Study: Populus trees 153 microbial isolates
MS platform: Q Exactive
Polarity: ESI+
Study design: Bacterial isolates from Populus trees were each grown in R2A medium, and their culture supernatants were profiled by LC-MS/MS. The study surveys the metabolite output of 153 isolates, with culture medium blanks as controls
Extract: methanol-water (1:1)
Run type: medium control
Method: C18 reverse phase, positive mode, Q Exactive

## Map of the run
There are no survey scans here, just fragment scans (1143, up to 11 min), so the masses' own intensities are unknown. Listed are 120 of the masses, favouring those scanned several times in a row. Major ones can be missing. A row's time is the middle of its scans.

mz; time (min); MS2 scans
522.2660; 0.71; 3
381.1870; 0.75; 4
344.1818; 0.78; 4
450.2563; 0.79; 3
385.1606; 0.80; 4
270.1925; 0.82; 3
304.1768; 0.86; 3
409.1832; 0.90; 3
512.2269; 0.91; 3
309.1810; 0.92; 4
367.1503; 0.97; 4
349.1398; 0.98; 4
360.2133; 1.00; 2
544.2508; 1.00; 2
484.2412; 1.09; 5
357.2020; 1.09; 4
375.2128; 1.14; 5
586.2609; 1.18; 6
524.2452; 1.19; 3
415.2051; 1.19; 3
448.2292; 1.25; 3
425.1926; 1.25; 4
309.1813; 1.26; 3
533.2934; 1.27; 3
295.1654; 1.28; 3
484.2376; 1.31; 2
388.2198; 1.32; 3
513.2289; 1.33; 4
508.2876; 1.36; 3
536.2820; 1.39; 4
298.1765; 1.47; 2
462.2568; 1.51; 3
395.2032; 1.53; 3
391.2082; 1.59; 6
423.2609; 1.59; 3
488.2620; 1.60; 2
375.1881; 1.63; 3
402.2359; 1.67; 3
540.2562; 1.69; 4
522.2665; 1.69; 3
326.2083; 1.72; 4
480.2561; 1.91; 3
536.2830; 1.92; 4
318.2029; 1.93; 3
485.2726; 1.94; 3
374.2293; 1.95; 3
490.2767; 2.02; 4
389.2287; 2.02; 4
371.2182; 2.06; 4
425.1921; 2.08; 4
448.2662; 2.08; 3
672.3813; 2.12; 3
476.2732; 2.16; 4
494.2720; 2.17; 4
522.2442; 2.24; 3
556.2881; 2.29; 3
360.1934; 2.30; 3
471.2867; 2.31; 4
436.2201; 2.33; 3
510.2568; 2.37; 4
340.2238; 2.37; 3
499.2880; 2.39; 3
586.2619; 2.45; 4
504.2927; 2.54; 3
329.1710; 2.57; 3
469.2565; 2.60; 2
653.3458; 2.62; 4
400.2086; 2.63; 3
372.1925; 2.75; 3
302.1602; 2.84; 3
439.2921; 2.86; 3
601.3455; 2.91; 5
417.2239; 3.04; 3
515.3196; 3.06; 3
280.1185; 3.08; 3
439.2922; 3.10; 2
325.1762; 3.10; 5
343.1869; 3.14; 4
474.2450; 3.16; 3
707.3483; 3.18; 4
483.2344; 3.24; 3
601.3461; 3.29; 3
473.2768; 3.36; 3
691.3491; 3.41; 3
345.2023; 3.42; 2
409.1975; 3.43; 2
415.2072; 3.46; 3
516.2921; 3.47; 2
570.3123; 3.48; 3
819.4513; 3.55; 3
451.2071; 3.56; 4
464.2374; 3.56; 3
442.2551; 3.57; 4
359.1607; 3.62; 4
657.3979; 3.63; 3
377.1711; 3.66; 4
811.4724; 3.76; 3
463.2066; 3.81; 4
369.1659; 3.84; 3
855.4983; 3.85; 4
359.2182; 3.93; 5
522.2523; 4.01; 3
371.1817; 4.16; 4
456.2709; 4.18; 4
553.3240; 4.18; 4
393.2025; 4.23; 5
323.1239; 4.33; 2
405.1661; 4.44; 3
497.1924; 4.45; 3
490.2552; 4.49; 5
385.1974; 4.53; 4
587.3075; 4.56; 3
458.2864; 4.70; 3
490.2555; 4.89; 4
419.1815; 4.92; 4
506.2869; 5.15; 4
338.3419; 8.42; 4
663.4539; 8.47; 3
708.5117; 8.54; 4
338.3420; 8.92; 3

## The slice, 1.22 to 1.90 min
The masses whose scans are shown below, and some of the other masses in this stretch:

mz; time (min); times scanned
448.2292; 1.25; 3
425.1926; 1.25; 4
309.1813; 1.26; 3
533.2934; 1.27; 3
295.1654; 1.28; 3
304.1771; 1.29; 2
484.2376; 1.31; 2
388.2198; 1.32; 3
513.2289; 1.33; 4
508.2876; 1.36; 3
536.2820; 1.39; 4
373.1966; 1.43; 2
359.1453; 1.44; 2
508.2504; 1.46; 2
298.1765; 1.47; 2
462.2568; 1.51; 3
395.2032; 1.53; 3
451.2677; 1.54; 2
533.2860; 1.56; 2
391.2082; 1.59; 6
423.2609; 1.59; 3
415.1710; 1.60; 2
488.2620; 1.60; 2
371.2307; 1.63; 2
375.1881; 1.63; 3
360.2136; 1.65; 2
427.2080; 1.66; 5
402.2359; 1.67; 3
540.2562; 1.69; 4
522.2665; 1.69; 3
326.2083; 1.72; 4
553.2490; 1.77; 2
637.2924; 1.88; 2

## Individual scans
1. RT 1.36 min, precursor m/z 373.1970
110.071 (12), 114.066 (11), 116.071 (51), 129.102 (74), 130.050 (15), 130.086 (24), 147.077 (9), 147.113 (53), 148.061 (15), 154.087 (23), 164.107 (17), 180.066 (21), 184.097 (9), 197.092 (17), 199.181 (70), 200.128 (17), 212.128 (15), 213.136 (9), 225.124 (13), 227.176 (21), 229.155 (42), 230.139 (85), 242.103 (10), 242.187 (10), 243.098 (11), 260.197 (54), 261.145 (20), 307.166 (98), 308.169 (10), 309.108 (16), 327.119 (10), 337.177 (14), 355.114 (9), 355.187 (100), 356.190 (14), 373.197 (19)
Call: The ion is C17H29N2O7+. Class: Carboxylic acids and derivatives.
Peak assignments:
- 116.071 C5H10NO2+
- 130.050 C5H8NO3+
- 130.086 C6H12NO2+
- 147.077 C5H11N2O3+
- 147.113 C6H15N2O2+
- 148.061 C5H10NO4+
- 154.087 C8H12NO2+
- 164.107 C10H14NO+
- 180.066 C9H10NO3+
- 184.097 C9H14NO3+
- 197.092 C9H13N2O3+
- 199.181 C11H23N2O+
- 200.128 C10H18NO3+
- 212.128 C11H18NO3+
- 225.124 C11H17N2O3+
- 227.176 C12H23N2O2+
- 229.155 C11H21N2O3+
- 230.139 C11H20NO4+
- 242.103 C11H16NO5+
- 243.098 C10H15N2O5+
- 261.145 C11H21N2O5+
- 307.166 C16H23N2O4+
- 337.177 C17H25N2O5+
- 355.187 C17H27N2O6+
- 373.197 C17H29N2O7+ (precursor)

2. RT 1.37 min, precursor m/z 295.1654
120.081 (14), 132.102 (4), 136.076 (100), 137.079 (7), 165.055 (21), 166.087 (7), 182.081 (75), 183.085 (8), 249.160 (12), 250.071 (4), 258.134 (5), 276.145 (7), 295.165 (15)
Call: C15H23N2O4+; most likely C15H22N2O4 as [M+H]+. No structure assigned. Class: Carboxylic acids and derivatives.
Candidates for C15H22N2O4 [M+H]+, with the chance of each:
- H-Leu-Tyr-OH, CC(C)CC(N)C(=O)NC(Cc1ccc(O)cc1)C(=O)O: 0.08
- Ile-Tyr, CCC(C)C(N)C(=O)NC(Cc1ccc(O)cc1)C(=O)O: 0.07
- 2-(6-aminohexanoylamino)-3-(4-hydroxyphenyl)propanoic acid, NCCCCCC(=O)NC(Cc1ccc(O)cc1)C(=O)O: 0.05
- none of these: 0.80
Peak assignments:
- 132.102 C6H14NO2+
- 136.076 C8H10NO+
- 165.055 C9H9O3+
- 166.087 C9H12NO2+
- 182.081 C9H12NO3+
- 249.160 C14H21N2O2+
- 295.165 C15H23N2O4+ (precursor)

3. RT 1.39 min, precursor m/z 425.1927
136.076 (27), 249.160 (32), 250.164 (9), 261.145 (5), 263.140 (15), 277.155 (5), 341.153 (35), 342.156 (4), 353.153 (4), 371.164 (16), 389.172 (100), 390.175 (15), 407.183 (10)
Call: C20H29N2O8+; most likely C20H28N2O8 as [M+H]+. No structure assigned. Class: Carboxylic acids and derivatives.
Candidates for C20H28N2O8 [M+H]+, with the chance of each:
- O=C(O)C(Cc1ccccc1)NC(=O)C1CCCN1CC(=O)C(O)C(O)C(O)CO (in silico): 0.07
- O=C(O)C(Cc1ccccc1)NC(=O)C1CCCN1CC1(O)OC(CO)C(O)C1O (in silico): 0.06
- none of these: 0.87
Peak assignments:
- 136.076 C8H10NO+
- 249.160 C14H21N2O2+
- 261.145 C11H21N2O5+
- 263.140 C14H19N2O3+
- 277.155 C15H21N2O3+
- 389.172 C20H25N2O6+
- 407.183 C20H27N2O7+

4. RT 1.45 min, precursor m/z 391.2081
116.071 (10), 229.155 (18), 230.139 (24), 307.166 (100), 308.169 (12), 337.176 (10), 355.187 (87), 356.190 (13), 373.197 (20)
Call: C17H31N2O8+; most likely C17H30N2O8 as [M+H]+. No structure assigned. Class: Carboxylic acids and derivatives.
Candidates for C17H30N2O8 [M+H]+, with the chance of each:
- CC(C)CC(NCC(=O)C(O)C(O)C(O)CO)C(=O)N1CCCC1C(=O)O (in silico): 0.15
- none of these: 0.85
Peak assignments:
- 116.071 C5H10NO2+
- 229.155 C11H21N2O3+
- 230.139 C11H20NO4+
- 307.166 C16H23N2O4+
- 337.176 C17H25N2O5+
- 355.187 C17H27N2O6+
- 373.197 C17H29N2O7+

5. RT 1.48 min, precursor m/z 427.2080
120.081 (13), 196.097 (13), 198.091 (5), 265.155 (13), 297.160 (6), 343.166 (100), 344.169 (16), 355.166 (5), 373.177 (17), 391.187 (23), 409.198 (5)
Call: C20H31N2O8+; most likely C20H30N2O8 as [M+H]+. No structure assigned.
Peak assignments:
- 196.097 C10H14NO3+
- 198.091 C13H12NO+
- 265.155 C14H21N2O3+
- 297.160 C18H21N2O2+
- 343.166 C19H23N2O4+
- 355.166 C20H23N2O4+
- 373.177 C20H25N2O5+
- 391.187 C20H27N2O6+
- 409.198 C20H29N2O7+

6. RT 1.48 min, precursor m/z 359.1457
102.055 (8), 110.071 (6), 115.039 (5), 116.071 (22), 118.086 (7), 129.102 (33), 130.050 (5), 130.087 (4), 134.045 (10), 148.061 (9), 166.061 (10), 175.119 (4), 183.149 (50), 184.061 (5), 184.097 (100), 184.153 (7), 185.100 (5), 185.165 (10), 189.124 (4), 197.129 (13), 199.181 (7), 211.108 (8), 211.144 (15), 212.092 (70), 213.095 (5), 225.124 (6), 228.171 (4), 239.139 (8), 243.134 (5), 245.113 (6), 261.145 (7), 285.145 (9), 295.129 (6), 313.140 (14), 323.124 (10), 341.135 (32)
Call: C15H23N2O8+; most likely C15H22N2O8 as [M+H]+. No structure assigned. Class: Carboxylic acids and derivatives.
Peak assignments:
- 102.055 C4H8NO2+
- 115.039 C5H7O3+
- 116.071 C5H10NO2+
- 118.086 C5H12NO2+
- 130.050 C5H8NO3+
- 130.087 C6H12NO2+
- 134.045 C4H8NO4+
- 148.061 C5H10NO4+
- 183.149 C10H19N2O+
- 184.061 C8H10NO4+
- 184.097 C9H14NO3+
- 189.124 C8H17N2O3+
- 197.129 C10H17N2O2+
- 211.108 C10H15N2O3+
- 211.144 C11H19N2O2+
- 212.092 C10H14NO4+
- 225.124 C11H17N2O3+
- 239.139 C12H19N2O3+
- 243.134 C11H19N2O4+
- 245.113 C10H17N2O5+
- 261.145 C11H21N2O5+
- 285.145 C13H21N2O5+
- 295.129 C14H19N2O5+
- 313.140 C14H21N2O6+
- 323.124 C15H19N2O6+
- 341.135 C15H21N2O7+

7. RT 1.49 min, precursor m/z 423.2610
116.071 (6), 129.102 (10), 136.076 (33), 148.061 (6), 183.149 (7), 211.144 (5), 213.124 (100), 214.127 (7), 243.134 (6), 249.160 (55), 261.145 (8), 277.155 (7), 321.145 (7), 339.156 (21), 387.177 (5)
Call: C21H35N4O5+; most likely C21H34N4O5 as [M+H]+. No structure assigned. Class: Polypeptides.
Candidates for C21H34N4O5 [M+H]+, with the chance of each:
- CCC(C)C(NC(=O)C1CCCN1)C(=O)N1CCCC1C(=O)N1CCCC1C(=O)O (in silico): 0.07
- CC(C)CC(NC(=O)C1CCCN1)C(=O)N1CCCC1C(=O)N1CCCC1C(=O)O (in silico): 0.05
- none of these: 0.88
Peak assignments:
- 116.071 C5H10NO2+
- 136.076 C8H10NO+
- 148.061 C5H10NO4+
- 183.149 C10H19N2O+
- 211.144 C11H19N2O2+
- 213.124 C10H17N2O3+
- 243.134 C11H19N2O4+
- 249.160 C14H21N2O2+
- 261.145 C11H21N2O5+
- 277.155 C15H21N2O3+
- 321.145 C16H21N2O5+

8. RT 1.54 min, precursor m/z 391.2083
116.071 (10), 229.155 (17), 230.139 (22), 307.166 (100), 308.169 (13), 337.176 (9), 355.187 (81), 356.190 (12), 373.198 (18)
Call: C17H31N2O8+; most likely C17H30N2O8 as [M+H]+. No structure assigned. Class: Carboxylic acids and derivatives.
Candidates for C17H30N2O8 [M+H]+, with the chance of each:
- CC(C)CC(NCC(=O)C(O)C(O)C(O)CO)C(=O)N1CCCC1C(=O)O (in silico): 0.15
- none of these: 0.85
Peak assignments:
- 116.071 C5H10NO2+
- 229.155 C11H21N2O3+
- 230.139 C11H20NO4+
- 307.166 C16H23N2O4+
- 337.176 C17H25N2O5+
- 355.187 C17H27N2O6+
- 373.198 C17H29N2O7+

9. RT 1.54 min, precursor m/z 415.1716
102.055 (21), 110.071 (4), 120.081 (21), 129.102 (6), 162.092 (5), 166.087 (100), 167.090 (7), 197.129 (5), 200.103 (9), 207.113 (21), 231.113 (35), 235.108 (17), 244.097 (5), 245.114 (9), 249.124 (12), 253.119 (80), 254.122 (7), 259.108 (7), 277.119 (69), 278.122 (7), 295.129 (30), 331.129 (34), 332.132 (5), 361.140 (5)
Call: C18H27N2O9+; most likely C18H26N2O9 as [M+H]+. No structure assigned. Class: Carboxylic acids and derivatives.
Peak assignments:
- 102.055 C4H8NO2+
- 162.092 C10H12NO+
- 166.087 C9H12NO2+
- 197.129 C10H17N2O2+
- 207.113 C11H15N2O2+
- 231.113 C13H15N2O2+
- 235.108 C12H15N2O3+
- 245.114 C10H17N2O5+
- 249.124 C13H17N2O3+
- 253.119 C12H17N2O4+
- 277.119 C14H17N2O4+
- 295.129 C14H19N2O5+
- 331.129 C17H19N2O5+
- 361.140 C18H21N2O6+

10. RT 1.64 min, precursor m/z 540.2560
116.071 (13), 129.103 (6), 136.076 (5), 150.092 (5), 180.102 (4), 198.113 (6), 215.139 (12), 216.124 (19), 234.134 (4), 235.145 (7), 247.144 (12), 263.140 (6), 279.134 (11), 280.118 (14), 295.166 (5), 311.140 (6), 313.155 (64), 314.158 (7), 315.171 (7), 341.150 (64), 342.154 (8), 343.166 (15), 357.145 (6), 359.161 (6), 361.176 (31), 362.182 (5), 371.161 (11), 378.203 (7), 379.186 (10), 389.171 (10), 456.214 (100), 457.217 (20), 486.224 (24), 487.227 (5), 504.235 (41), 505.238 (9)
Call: C25H38N3O10+; most likely C25H37N3O10 as [M+H]+. No structure assigned. Class: Carboxylic acids and derivatives.
Peak assignments:
- 116.071 C5H10NO2+
- 136.076 C8H10NO+
- 150.092 C9H12NO+
- 180.102 C10H14NO2+
- 198.113 C10H16NO3+
- 215.139 C10H19N2O3+
- 216.124 C10H18NO4+
- 234.134 C10H20NO5+
- 235.145 C13H19N2O2+
- 247.144 C14H19N2O2+
- 263.140 C14H19N2O3+
- 279.134 C14H19N2O4+
- 280.118 C14H18NO5+
- 295.166 C15H23N2O4+
- 313.155 C18H21N2O3+
- 315.171 C18H23N2O3+
- 343.166 C19H23N2O4+
- 359.161 C19H23N2O5+
- 361.176 C19H25N2O5+
- 378.203 C19H28N3O5+
- 379.186 C19H27N2O6+
- 389.171 C20H25N2O6+
- 456.214 C24H30N3O6+
- 486.224 C25H32N3O7+
- 504.235 C25H34N3O8+

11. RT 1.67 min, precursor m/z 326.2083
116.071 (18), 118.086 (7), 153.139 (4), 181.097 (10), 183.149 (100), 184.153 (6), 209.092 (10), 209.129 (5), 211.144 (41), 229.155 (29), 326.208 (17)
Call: C16H28N3O4+; most likely C16H27N3O4 as [M+H]+. No structure assigned.
Candidates for C16H27N3O4 [M+H]+, with the chance of each:
- Pro-Ile-Pro, CCC(C)C(NC(=O)C1CCCN1)C(=O)N1CCCC1C(=O)O: 0.47
- Pro-Leu-Pro, CC(C)CC(NC(=O)C1CCCN1)C(=O)N1CCCC1C(=O)O: 0.14
- none of these: 0.39
Peak assignments:
- 116.071 C5H10NO2+
- 118.086 C5H12NO2+
- 153.139 C9H17N2+
- 181.097 C9H13N2O2+
- 183.149 C10H19N2O+
- 209.092 C10H13N2O3+
- 209.129 C11H17N2O2+
- 211.144 C11H19N2O2+
- 229.155 C11H21N2O3+
- 326.208 C16H28N3O4+ (precursor)

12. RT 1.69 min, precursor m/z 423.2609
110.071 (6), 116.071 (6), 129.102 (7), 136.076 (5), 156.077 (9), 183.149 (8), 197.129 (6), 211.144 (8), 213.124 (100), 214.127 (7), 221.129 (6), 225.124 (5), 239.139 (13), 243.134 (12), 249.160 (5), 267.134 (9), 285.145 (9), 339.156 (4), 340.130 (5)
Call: C21H35N4O5+; most likely C21H34N4O5 as [M+H]+. No structure assigned. Class: Polypeptides.
Peak assignments:
- 110.071 C5H8N3+
- 116.071 C5H10NO2+
- 136.076 C8H10NO+
- 156.077 C6H10N3O2+
- 183.149 C10H19N2O+
- 197.129 C10H17N2O2+
- 211.144 C11H19N2O2+
- 213.124 C10H17N2O3+
- 221.129 C12H17N2O2+
- 225.124 C11H17N2O3+
- 239.139 C12H19N2O3+
- 243.134 C11H19N2O4+
- 249.160 C14H21N2O2+
- 267.134 C13H19N2O4+
- 285.145 C13H21N2O5+

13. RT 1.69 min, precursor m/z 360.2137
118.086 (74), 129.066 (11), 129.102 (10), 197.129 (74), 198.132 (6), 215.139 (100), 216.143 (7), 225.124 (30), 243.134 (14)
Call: C16H30N3O6+; most likely C16H29N3O6 as [M+H]+. No structure assigned.
Candidates for C16H29N3O6 [M+H]+, with the chance of each:
- Glu-Leu-Val, CC(C)CC(NC(=O)C(N)CCC(=O)O)C(=O)NC(C(=O)O)C(C)C: 0.20
- Glu-Ile-Val, CCC(C)C(NC(=O)C(N)CCC(=O)O)C(=O)NC(C(=O)O)C(C)C: 0.07
- none of these: 0.73
Peak assignments:
- 118.086 C5H12NO2+
- 129.066 C5H9N2O2+
- 197.129 C10H17N2O2+
- 215.139 C10H19N2O3+
- 225.124 C11H17N2O3+
- 243.134 C11H19N2O4+

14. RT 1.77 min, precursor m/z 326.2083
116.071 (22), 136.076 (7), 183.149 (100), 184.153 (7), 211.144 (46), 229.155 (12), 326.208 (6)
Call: C16H28N3O4+; most likely C16H27N3O4 as [M+H]+. No structure assigned.
Candidates for C16H27N3O4 [M+H]+, with the chance of each:
- Pro-Ile-Pro, CCC(C)C(NC(=O)C1CCCN1)C(=O)N1CCCC1C(=O)O: 0.47
- Pro-Leu-Pro, CC(C)CC(NC(=O)C1CCCN1)C(=O)N1CCCC1C(=O)O: 0.14
- none of these: 0.39
Peak assignments:
- 116.071 C5H10NO2+
- 136.076 C8H10NO+
- 183.149 C10H19N2O+
- 211.144 C11H19N2O2+
- 229.155 C11H21N2O3+
- 326.208 C16H28N3O4+ (precursor)

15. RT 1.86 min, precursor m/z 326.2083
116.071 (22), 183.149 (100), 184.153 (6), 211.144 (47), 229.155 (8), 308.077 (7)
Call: C16H28N3O4+; most likely C16H27N3O4 as [M+H]+. No structure assigned.
Candidates for C16H27N3O4 [M+H]+, with the chance of each:
- Pro-Ile-Pro, CCC(C)C(NC(=O)C1CCCN1)C(=O)N1CCCC1C(=O)O: 0.47
- Pro-Leu-Pro, CC(C)CC(NC(=O)C1CCCN1)C(=O)N1CCCC1C(=O)O: 0.14
- none of these: 0.39
Peak assignments:
- 116.071 C5H10NO2+
- 183.149 C10H19N2O+
- 211.144 C11H19N2O2+
- 229.155 C11H21N2O3+

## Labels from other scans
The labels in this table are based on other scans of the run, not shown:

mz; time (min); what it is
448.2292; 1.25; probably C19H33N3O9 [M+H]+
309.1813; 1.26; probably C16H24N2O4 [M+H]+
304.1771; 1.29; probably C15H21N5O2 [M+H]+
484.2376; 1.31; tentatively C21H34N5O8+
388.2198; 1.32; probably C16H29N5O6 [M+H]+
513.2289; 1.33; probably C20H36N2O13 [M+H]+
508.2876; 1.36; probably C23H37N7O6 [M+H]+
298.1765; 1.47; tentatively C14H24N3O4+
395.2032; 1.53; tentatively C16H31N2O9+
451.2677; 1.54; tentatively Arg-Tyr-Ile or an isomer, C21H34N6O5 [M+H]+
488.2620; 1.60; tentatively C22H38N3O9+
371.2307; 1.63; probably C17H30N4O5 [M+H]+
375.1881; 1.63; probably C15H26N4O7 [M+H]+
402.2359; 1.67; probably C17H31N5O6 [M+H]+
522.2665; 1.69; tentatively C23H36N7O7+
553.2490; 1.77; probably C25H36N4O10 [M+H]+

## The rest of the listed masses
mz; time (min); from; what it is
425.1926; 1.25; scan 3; probably C20H28N2O8 [M+H]+
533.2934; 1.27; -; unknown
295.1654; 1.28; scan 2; probably C15H22N2O4 [M+H]+
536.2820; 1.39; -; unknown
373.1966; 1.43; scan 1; C17H29N2O7+
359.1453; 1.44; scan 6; probably C15H22N2O8 [M+H]+
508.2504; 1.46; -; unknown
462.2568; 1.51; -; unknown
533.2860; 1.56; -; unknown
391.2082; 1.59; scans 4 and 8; probably C17H30N2O8 [M+H]+
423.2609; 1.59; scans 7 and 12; probably C21H34N4O5 [M+H]+
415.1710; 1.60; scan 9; probably C18H26N2O9 [M+H]+
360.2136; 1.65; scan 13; probably C16H29N3O6 [M+H]+
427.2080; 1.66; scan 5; probably C20H30N2O8 [M+H]+
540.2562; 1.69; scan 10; probably C25H37N3O10 [M+H]+
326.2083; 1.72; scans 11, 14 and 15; probably C16H27N3O4 [M+H]+
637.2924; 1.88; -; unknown